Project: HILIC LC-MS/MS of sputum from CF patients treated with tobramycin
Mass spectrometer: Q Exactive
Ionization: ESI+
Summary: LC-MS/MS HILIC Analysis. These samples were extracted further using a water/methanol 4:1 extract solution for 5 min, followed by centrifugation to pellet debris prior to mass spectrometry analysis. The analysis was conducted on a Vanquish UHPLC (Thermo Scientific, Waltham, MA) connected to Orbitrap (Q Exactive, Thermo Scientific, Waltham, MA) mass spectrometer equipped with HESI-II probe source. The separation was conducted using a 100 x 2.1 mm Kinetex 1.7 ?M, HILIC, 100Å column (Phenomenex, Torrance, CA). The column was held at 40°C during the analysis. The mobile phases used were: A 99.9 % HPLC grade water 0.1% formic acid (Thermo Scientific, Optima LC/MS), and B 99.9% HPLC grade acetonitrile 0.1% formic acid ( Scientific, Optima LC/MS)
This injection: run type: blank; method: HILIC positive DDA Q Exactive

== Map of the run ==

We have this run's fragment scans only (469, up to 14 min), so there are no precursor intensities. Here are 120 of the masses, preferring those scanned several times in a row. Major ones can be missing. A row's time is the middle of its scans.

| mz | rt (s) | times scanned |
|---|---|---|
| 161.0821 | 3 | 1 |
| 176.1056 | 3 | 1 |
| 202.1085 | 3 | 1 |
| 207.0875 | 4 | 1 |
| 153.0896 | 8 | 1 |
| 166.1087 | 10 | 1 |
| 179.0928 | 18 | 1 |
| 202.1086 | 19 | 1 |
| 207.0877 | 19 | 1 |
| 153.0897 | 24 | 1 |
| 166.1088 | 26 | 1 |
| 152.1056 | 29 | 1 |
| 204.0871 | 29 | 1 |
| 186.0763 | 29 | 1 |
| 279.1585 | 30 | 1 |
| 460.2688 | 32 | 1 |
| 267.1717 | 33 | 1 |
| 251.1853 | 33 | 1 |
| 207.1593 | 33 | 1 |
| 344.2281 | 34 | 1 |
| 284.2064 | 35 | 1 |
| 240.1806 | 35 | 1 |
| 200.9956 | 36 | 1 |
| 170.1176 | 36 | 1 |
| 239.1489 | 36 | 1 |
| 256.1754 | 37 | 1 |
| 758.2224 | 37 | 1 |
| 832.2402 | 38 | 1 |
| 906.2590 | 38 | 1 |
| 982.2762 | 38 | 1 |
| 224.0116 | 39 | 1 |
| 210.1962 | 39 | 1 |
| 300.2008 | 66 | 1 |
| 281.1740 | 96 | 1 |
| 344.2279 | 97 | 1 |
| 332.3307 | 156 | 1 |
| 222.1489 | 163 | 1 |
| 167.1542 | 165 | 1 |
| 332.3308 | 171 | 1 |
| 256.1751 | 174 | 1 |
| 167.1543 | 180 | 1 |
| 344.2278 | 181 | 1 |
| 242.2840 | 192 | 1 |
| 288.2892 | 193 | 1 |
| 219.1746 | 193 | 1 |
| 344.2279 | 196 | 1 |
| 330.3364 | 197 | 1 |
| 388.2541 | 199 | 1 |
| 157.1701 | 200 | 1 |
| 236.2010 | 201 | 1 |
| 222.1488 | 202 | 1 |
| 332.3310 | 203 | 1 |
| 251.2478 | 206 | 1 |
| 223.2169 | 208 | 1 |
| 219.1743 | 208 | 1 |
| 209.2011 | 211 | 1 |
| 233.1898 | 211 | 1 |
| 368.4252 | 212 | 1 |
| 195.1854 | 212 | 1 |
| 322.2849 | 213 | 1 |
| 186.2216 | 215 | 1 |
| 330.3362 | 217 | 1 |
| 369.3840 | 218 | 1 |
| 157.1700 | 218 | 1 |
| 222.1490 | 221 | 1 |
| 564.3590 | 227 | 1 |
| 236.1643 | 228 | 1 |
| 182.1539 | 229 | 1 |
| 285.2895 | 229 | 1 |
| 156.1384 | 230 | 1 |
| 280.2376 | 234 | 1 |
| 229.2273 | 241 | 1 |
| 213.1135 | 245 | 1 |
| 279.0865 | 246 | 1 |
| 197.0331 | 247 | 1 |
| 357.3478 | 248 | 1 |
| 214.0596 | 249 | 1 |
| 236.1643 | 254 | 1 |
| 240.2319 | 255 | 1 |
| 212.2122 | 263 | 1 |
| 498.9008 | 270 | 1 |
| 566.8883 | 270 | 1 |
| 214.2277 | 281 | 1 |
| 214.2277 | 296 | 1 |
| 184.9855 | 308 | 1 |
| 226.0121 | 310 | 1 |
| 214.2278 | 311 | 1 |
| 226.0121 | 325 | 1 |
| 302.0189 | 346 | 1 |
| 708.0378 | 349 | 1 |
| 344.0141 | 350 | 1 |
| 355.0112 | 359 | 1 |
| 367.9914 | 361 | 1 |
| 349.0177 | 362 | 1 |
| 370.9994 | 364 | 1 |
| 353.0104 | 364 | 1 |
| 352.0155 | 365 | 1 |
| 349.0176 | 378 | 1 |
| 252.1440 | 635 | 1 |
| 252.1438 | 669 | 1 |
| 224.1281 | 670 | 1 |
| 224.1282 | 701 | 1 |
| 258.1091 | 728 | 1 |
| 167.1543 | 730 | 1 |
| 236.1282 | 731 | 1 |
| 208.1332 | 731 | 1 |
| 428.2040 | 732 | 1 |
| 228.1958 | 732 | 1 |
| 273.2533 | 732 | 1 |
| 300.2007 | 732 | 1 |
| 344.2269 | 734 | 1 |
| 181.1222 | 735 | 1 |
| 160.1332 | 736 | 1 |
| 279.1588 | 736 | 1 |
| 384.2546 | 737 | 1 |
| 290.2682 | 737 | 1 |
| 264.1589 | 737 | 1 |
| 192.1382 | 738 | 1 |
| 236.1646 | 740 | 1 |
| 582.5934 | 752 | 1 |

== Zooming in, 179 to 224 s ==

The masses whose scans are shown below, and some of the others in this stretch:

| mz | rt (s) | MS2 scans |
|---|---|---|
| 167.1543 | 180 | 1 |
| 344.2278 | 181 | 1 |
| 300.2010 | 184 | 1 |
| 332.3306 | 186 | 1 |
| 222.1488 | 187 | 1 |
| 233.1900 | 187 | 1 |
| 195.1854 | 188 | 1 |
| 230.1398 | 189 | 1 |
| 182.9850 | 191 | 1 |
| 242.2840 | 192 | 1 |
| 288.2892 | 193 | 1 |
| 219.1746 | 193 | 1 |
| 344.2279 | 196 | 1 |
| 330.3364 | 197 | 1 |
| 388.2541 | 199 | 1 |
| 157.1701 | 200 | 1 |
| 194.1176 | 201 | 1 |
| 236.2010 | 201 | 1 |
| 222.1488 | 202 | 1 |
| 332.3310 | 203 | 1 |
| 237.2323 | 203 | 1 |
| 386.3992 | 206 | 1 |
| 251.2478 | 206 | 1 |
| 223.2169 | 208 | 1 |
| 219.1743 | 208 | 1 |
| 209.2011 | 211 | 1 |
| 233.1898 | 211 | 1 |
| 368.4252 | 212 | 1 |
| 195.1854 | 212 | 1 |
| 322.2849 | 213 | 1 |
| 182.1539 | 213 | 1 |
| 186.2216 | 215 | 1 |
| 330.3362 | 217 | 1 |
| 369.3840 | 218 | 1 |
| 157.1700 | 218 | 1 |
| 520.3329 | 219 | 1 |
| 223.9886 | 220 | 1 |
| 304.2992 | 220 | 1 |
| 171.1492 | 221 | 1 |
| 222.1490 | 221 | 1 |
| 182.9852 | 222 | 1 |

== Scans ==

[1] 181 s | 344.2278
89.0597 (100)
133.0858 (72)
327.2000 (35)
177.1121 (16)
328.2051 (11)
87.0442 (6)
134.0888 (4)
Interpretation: Tentatively heptaethylene glycol, OCCOCCOCCOCCOCCOCCOCCO (C14H30O8, [M+NH4]+). (p = 0.67).
Possible structures for C14H30O8 [M+NH4]+ (probability):
- heptaethylene glycol, OCCOCCOCCOCCOCCOCCOCCO (0.67)
- none of these (0.33)
Peaks:
- 87.0442: C4H7O2+
- 89.0597: C4H9O2+
- 133.0858: C6H13O3+
- 177.1121: C8H17O4+
- 327.2000: C14H31O8+ loss of NH3

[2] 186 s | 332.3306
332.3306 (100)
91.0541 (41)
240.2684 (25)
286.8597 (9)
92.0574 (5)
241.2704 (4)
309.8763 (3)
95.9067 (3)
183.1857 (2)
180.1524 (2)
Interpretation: Likely Benzyl-dimethyl-tetradecylammonium, CCCCCCCCCCCCCC[N+](C)(C)Cc1ccccc1 or a close isomer (C23H42N, [M]+). (p = 0.90).
Peaks:
- 91.0541: C7H7+
- 240.2684: C16H34N+ loss of C7H8
- 332.3306: C23H42N+ precursor

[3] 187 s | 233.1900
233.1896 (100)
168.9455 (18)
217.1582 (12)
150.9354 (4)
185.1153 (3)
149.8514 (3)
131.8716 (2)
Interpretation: The ion is C16H25O+. This scan alone may not settle the call.

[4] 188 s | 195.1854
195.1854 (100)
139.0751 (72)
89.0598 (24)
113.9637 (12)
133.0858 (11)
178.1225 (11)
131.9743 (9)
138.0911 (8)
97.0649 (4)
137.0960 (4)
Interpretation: Unknown.

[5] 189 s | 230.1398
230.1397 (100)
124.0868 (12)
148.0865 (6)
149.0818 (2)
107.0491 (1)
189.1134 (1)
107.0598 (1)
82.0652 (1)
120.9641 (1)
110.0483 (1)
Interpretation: The ion is C12H16N5+. This scan alone may not settle the call. (p = 0.98).
Peaks:
- 82.0652: C5H8N+
- 107.0598: C6H7N2+
- 124.0868: C6H10N3+
- 148.0865: C8H10N3+ loss of C4H6N2
- 149.0818: C7H9N4+ loss of C5H7N
- 189.1134: C10H13N4+ loss of C2H3N
- 230.1397: C12H16N5+ precursor

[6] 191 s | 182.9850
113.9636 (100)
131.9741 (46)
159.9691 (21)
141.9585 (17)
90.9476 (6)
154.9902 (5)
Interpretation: Reads as inorganic or metal-containing ion. (p = 0.80)

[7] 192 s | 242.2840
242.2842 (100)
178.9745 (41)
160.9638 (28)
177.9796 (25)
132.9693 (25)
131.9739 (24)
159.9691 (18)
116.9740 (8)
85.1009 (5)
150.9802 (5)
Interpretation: Reads as inorganic or metal-containing ion. (p = 0.80)

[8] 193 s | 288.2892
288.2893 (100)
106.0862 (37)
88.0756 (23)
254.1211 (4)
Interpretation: The ion is C17H38NO2+. (p = 1.00).
Peaks:
- 88.0756: C4H10NO+
- 106.0862: C4H12NO2+
- 288.2893: C17H38NO2+ precursor

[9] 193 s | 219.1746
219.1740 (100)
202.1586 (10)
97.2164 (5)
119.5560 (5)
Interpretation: Ion formula probably C15H23O+. This scan alone may not settle the call.

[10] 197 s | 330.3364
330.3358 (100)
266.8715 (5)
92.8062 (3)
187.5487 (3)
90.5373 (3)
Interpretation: Ion formula probably C20H44NO2+. This scan alone may not settle the call.

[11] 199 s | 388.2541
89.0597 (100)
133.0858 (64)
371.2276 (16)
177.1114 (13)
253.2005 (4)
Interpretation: Tentatively Octaethylene glycol, OCCOCCOCCOCCOCCOCCOCCOCCO (C16H34O9, [M+NH4]+). (p = 0.70). Class: Organooxygen compounds.
Possible structures for C16H34O9 [M+NH4]+ (probability):
- Octaethylene glycol, OCCOCCOCCOCCOCCOCCOCCOCCO (0.70)
- none of these (0.30)
Peaks:
- 89.0597: C4H9O2+
- 133.0858: C6H13O3+
- 177.1114: C8H17O4+
- 371.2276: C16H35O9+ loss of NH3

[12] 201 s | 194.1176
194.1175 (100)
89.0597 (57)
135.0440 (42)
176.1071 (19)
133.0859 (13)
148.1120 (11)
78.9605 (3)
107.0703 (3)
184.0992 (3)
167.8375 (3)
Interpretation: The ion is C11H16NO2+. (p = 0.99).
Peaks:
- 135.0440: C8H7O2+ loss of C3H9N
- 148.1120: C10H14N+ loss of CH2O2
- 176.1071: C11H14NO+ loss of H2O
- 194.1175: C11H16NO2+ precursor

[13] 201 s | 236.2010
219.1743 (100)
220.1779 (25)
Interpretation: The ion is C15H26NO+. (p = 1.00).
Possible structures (probability):
- 2-(aminomethyl)-3,5-ditert-butyl-phenol, CC(C)(C)c1cc(O)c(CN)c(C(C)(C)C)c1 as [M+H]+ (0.24)
- 3,5-Di-tert-butylbenzaldehyde, CC(C)(C)c1cc(C=O)cc(C(C)(C)C)c1 as [M+NH4]+ (0.21)
- 4-(aminomethyl)-2,6-ditert-butylphenol, CC(C)(C)c1cc(CN)cc(C(C)(C)C)c1O as [M+H]+ (0.10)
- none of these (0.45)
Peaks:
- 219.1743: C15H23O+ loss of NH3

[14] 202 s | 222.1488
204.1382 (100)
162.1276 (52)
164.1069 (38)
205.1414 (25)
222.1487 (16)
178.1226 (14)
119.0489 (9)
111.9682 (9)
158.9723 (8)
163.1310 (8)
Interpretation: The ion is C13H20NO2+. (p = 0.99).
Peaks:
- 119.0489: C8H7O+
- 162.1276: C11H16N+ loss of C2H4O2
- 164.1069: C10H14NO+ loss of C3H6O
- 178.1226: C11H16NO+ loss of C2H4O
- 204.1382: C13H18NO+ loss of H2O
- 222.1487: C13H20NO2+ precursor

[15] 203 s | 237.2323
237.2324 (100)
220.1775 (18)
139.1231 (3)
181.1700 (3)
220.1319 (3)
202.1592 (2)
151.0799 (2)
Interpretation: Neutral losses: C4H8 to 181.1700. Small ions: 139.1231 C8H15N2+.

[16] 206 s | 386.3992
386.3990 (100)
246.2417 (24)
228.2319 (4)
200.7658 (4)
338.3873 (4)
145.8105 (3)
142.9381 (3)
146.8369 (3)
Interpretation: The ion is C24H52NO2+.

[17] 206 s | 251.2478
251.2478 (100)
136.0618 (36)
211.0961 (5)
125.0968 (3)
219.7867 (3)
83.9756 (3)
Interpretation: Ion formula probably C16H31N2+.

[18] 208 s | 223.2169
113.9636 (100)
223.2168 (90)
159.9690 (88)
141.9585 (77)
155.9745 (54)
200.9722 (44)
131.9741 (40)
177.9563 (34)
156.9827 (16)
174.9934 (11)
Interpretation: The ion is C14H27N2+. Another ion of the same compound would help confirm this. Much of the strong signal is not assigned to this ion.

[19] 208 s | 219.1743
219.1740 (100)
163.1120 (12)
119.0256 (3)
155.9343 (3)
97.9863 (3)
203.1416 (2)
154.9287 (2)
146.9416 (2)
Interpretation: Ion formula probably C15H23O+.

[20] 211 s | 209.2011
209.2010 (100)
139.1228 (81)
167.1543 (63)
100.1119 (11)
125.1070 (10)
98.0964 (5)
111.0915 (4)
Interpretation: The ion is C13H25N2+. (p = 0.99).
Peaks:
- 98.0964: C6H12N+
- 100.1119: C6H14N+
- 111.0915: C6H11N2+ loss of C7H14
- 125.1070: C7H13N2+ loss of C6H12
- 139.1228: C8H15N2+ loss of C5H10
- 167.1543: C10H19N2+ loss of C3H6
- 209.2010: C13H25N2+ precursor

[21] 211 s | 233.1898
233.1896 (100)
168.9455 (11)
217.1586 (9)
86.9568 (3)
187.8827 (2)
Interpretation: The ion is C16H25O+. This scan alone may not settle the call.

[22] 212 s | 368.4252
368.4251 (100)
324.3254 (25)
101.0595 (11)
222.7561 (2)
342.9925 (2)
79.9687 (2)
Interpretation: Ion formula probably C25H54N+.

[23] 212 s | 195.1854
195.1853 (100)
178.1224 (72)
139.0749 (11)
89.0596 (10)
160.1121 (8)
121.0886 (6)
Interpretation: Not annotated.

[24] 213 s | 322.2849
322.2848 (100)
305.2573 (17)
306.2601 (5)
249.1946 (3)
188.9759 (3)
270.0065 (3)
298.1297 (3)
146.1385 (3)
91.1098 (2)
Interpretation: The ion is C19H36N3O+. This scan alone may not settle the call.

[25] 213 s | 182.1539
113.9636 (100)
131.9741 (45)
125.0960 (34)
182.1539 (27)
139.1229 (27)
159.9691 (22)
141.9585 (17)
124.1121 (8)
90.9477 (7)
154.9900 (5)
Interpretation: Ion formula probably C11H20NO+. Much of the strong signal is not assigned to this ion.

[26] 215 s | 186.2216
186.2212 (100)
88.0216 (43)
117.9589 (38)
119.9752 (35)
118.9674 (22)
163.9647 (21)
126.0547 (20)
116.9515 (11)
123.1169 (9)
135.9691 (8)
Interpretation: Ion formula probably C12H28N+. This scan alone may not settle the call. Much of the strong signal is not assigned to this ion.

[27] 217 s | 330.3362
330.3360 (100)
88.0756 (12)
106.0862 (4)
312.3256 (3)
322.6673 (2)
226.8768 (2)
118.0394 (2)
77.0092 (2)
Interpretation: The ion is C20H44NO2+. (p = 0.99).
Peaks:
- 312.3256: C20H42NO+ loss of H2O
- 330.3360: C20H44NO2+ precursor

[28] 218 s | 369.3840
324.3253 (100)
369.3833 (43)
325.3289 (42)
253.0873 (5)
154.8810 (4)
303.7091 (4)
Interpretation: Ion C23H49N2O+, likely [M+H]+ of C23H48N2O; structure open. (p = 0.80).
Possible structures for C23H48N2O [M+H]+ (probability):
- Stearamidopropyl dimethylamine, CCCCCCCCCCCCCCCCCC(=O)NCCCN(C)C (0.41)
- N-[3-(dimethylamino)propyl]-16-methylheptadecanamide, CC(C)CCCCCCCCCCCCCCC(=O)NCCCN(C)C (0.13)
- N-[1-(dimethylamino)propan-2-yl]octadecanamide, CCCCCCCCCCCCCCCCCC(=O)NC(C)CN(C)C (0.08)
- none of these (0.38)
Peaks:
- 324.3253: C21H42NO+ loss of C2H7N
- 369.3833: C23H49N2O+ precursor

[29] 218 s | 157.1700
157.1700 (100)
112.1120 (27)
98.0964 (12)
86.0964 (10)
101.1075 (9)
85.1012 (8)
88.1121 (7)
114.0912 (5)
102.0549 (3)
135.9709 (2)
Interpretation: The ion is C9H21N2+. (p = 0.98).
Peaks:
- 85.1012: C6H13+ loss of C3H8N2
- 86.0964: C5H12N+ loss of C4H9N
- 88.1121: C5H14N+ loss of C4H7N
- 98.0964: C6H12N+ loss of C3H9N
- 101.1075: C5H13N2+ loss of C4H8
- 112.1120: C7H14N+ loss of C2H7N
- 157.1700: C9H21N2+ precursor

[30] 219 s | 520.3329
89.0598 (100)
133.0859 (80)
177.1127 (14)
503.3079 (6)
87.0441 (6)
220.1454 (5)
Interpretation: undecaethylene glycol, C22H46O12, [M+NH4]+, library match (level 2). SMILES OCCOCCOCCOCCOCCOCCOCCOCCOCCOCCOCCO Regioisomers cannot be ruled out by MS2.
Peaks:
- 87.0441: C4H7O2+
- 89.0598: C4H9O2+ (piece *CCOCCO)
- 133.0859: C6H13O3+ (piece *CCOCCOCCO)
- 177.1127: C8H17O4+ (piece *CCOCCOCCOCCO)
- 503.3079: C22H47O12+ loss of NH3

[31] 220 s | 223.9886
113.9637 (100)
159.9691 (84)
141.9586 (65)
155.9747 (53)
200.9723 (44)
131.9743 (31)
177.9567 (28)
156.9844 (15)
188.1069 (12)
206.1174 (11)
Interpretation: Reads as inorganic or metal-containing ion. (p = 0.80)

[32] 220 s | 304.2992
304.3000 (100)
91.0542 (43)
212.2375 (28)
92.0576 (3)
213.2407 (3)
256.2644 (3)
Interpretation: [M]+ of C21H38N: Benzododecinium, CCCCCCCCCCCC[N+](C)(C)Cc1ccccc1, or an isomer much like it. (p = 0.95).
Peaks:
- 91.0542: C7H7+
- 212.2375: C14H30N+ loss of C7H8
- 304.3000: C21H38N+ precursor

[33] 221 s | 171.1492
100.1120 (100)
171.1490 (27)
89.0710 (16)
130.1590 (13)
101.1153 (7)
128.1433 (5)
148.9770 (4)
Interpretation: Ion C9H19N2O+, likely [M+H]+ of C9H18N2O; structure open. (p = 0.83).
Possible structures for C9H18N2O [M+H]+ (probability):
- 2-amino-N-cyclohexylpropanamide, CC(N)C(=O)NC1CCCCC1 (0.11)
- 1-Cyclohexyl-3-ethylurea, CCNC(=O)NC1CCCCC1 (0.11)
- none of these (0.78)
Peaks:
- 89.0710: C3H9N2O+ loss of C6H10
- 100.1120: C6H14N+ loss of C3H5NO
- 128.1433: C8H18N+ loss of HNCO
- 171.1490: C9H19N2O+ precursor

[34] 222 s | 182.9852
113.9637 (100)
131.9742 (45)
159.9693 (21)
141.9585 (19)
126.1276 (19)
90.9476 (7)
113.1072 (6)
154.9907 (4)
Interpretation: Reads as inorganic or metal-containing ion. (p = 0.80)

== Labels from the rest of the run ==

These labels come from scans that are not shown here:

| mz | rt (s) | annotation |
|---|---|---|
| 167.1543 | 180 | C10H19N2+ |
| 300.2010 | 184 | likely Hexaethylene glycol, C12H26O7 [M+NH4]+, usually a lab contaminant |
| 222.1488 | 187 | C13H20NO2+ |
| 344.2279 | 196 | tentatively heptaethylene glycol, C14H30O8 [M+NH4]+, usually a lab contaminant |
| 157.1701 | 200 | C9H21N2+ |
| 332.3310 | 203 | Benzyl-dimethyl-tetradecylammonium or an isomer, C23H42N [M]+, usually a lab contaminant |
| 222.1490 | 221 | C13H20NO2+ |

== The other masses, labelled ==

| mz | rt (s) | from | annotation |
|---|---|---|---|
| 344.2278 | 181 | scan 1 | tentatively heptaethylene glycol, C14H30O8 [M+NH4]+, usually a lab contaminant |
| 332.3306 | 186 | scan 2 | likely Benzyl-dimethyl-tetradecylammonium or an isomer, C23H42N [M]+, usually a lab contaminant |
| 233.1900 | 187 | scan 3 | probably C16H25O+ |
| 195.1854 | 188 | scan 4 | no label |
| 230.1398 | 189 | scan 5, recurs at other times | probably C12H16N5+ (perhaps background, or a peak's tail) |
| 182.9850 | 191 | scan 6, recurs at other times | probably an inorganic or metal-containing ion (perhaps background, or a peak's tail) |
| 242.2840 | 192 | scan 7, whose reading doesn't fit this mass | no label |
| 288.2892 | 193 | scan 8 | C17H38NO2+ |
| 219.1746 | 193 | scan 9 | tentatively C15H23O+ |
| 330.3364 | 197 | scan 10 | tentatively C20H44NO2+ |
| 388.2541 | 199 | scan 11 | tentatively Octaethylene glycol, C16H34O9 [M+NH4]+, usually a lab contaminant |
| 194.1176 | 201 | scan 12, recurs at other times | C11H16NO2+ (perhaps background, or a peak's tail) |
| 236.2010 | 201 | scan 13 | C15H26NO+ |
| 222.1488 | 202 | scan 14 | C13H20NO2+ |
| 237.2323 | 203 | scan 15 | no label |
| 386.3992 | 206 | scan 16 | probably C24H52NO2+ |
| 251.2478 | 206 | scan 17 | tentatively C16H31N2+ |
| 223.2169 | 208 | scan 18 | probably C14H27N2+ (the spectrum may be mixed) |
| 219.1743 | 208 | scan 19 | tentatively C15H23O+ |
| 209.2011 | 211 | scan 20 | C13H25N2+ |
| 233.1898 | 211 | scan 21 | probably C16H25O+ |
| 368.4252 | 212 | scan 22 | tentatively C25H54N+ |
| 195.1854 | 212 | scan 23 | no label |
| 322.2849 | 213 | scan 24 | probably C19H36N3O+ |
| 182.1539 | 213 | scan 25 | tentatively C11H20NO+ (the spectrum may be mixed) |
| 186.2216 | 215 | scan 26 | tentatively C12H28N+ (the spectrum may be mixed) |
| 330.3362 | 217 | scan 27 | C20H44NO2+ |
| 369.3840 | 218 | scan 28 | probably C23H48N2O [M+H]+ |
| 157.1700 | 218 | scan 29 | C9H21N2+ |
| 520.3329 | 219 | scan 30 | putatively undecaethylene glycol, C22H46O12 [M+NH4]+, usually a lab contaminant |
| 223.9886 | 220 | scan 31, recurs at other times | probably an inorganic or metal-containing ion (perhaps background, or a peak's tail) |
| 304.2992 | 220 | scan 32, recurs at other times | Benzododecinium or an isomer, C21H38N [M]+, usually a lab contaminant (perhaps background, or a peak's tail) |
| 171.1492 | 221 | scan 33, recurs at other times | probably C9H18N2O [M+H]+ (perhaps background, or a peak's tail) |
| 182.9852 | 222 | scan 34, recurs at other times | probably an inorganic or metal-containing ion (perhaps background, or a peak's tail) |